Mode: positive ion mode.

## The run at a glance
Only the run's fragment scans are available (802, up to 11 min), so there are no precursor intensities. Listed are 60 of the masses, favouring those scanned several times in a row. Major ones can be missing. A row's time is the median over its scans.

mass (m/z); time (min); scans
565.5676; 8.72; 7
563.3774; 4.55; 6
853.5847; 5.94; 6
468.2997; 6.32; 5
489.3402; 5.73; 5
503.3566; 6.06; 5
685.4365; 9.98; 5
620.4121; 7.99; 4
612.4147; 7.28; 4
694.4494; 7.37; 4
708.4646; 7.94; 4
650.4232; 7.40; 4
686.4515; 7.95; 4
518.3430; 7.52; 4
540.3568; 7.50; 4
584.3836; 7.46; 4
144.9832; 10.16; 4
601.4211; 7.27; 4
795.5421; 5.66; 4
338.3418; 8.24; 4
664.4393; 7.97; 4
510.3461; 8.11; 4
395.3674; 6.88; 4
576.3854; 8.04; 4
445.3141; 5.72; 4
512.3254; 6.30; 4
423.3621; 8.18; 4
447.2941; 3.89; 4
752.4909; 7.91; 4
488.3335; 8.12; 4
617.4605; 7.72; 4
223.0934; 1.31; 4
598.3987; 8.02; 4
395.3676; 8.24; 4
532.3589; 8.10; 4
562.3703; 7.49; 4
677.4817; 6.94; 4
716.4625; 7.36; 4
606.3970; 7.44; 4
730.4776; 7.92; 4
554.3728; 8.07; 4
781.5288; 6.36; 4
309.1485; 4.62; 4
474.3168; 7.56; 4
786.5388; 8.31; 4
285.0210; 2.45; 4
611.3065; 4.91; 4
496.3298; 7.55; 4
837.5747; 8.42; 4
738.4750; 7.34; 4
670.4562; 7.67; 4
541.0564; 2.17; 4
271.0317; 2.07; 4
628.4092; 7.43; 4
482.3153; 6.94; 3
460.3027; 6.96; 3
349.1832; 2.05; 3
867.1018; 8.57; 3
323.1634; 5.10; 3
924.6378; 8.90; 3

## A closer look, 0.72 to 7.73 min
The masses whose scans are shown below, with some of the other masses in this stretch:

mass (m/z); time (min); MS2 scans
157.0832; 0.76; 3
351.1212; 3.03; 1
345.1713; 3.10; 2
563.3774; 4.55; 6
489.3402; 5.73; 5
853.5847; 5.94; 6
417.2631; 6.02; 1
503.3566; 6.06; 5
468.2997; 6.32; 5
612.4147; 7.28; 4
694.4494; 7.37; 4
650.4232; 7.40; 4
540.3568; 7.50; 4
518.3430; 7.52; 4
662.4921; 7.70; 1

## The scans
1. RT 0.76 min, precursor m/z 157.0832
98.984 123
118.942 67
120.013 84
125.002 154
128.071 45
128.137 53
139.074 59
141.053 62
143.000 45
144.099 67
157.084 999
Tentative composition C6H14NaO3+. Another ion of the same compound would help confirm this.

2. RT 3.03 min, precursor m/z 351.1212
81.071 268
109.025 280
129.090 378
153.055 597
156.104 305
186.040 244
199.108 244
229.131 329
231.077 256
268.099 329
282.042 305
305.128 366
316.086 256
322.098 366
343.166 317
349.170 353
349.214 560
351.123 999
Tentative composition C19H20NaO5+. Another ion of the same compound would help confirm this.

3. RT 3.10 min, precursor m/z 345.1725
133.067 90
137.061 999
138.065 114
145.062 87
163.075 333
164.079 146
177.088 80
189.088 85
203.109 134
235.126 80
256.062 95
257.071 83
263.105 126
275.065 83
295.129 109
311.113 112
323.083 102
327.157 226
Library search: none. Formula: undetermined.

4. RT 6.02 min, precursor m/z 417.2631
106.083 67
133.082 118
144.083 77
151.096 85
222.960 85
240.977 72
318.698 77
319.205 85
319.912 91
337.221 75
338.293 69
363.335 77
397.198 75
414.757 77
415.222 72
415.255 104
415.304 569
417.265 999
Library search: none. Formula: undetermined. Small ions: 151.096 C6H15O4+.

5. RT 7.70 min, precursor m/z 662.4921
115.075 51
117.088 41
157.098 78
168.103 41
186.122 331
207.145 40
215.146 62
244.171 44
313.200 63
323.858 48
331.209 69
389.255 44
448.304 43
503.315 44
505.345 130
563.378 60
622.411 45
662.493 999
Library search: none. Formula: undetermined. Small ions: 115.075 C6H11O2+.

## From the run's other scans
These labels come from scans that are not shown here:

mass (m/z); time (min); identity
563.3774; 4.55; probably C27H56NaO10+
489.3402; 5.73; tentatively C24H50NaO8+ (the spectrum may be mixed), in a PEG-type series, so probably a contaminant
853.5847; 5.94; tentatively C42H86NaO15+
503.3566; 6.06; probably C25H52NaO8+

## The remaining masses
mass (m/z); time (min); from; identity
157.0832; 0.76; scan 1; tentatively C6H14NaO3+
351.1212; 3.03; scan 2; tentatively C19H20NaO5+
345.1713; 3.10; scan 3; unknown
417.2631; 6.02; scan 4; unknown
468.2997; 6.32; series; likely a PEG-type polymer or detergent, in a series with steps of C2H4O
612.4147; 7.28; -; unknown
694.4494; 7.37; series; likely a PEG-type polymer or detergent, in a series with steps of C2H4O
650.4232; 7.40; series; likely a PEG-type polymer or detergent, in a series with steps of C2H4O
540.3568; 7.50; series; likely a PEG-type polymer or detergent, in a series with steps of C2H4O
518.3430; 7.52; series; likely a PEG-type polymer or detergent, in a series with steps of C2H4O
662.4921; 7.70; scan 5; unknown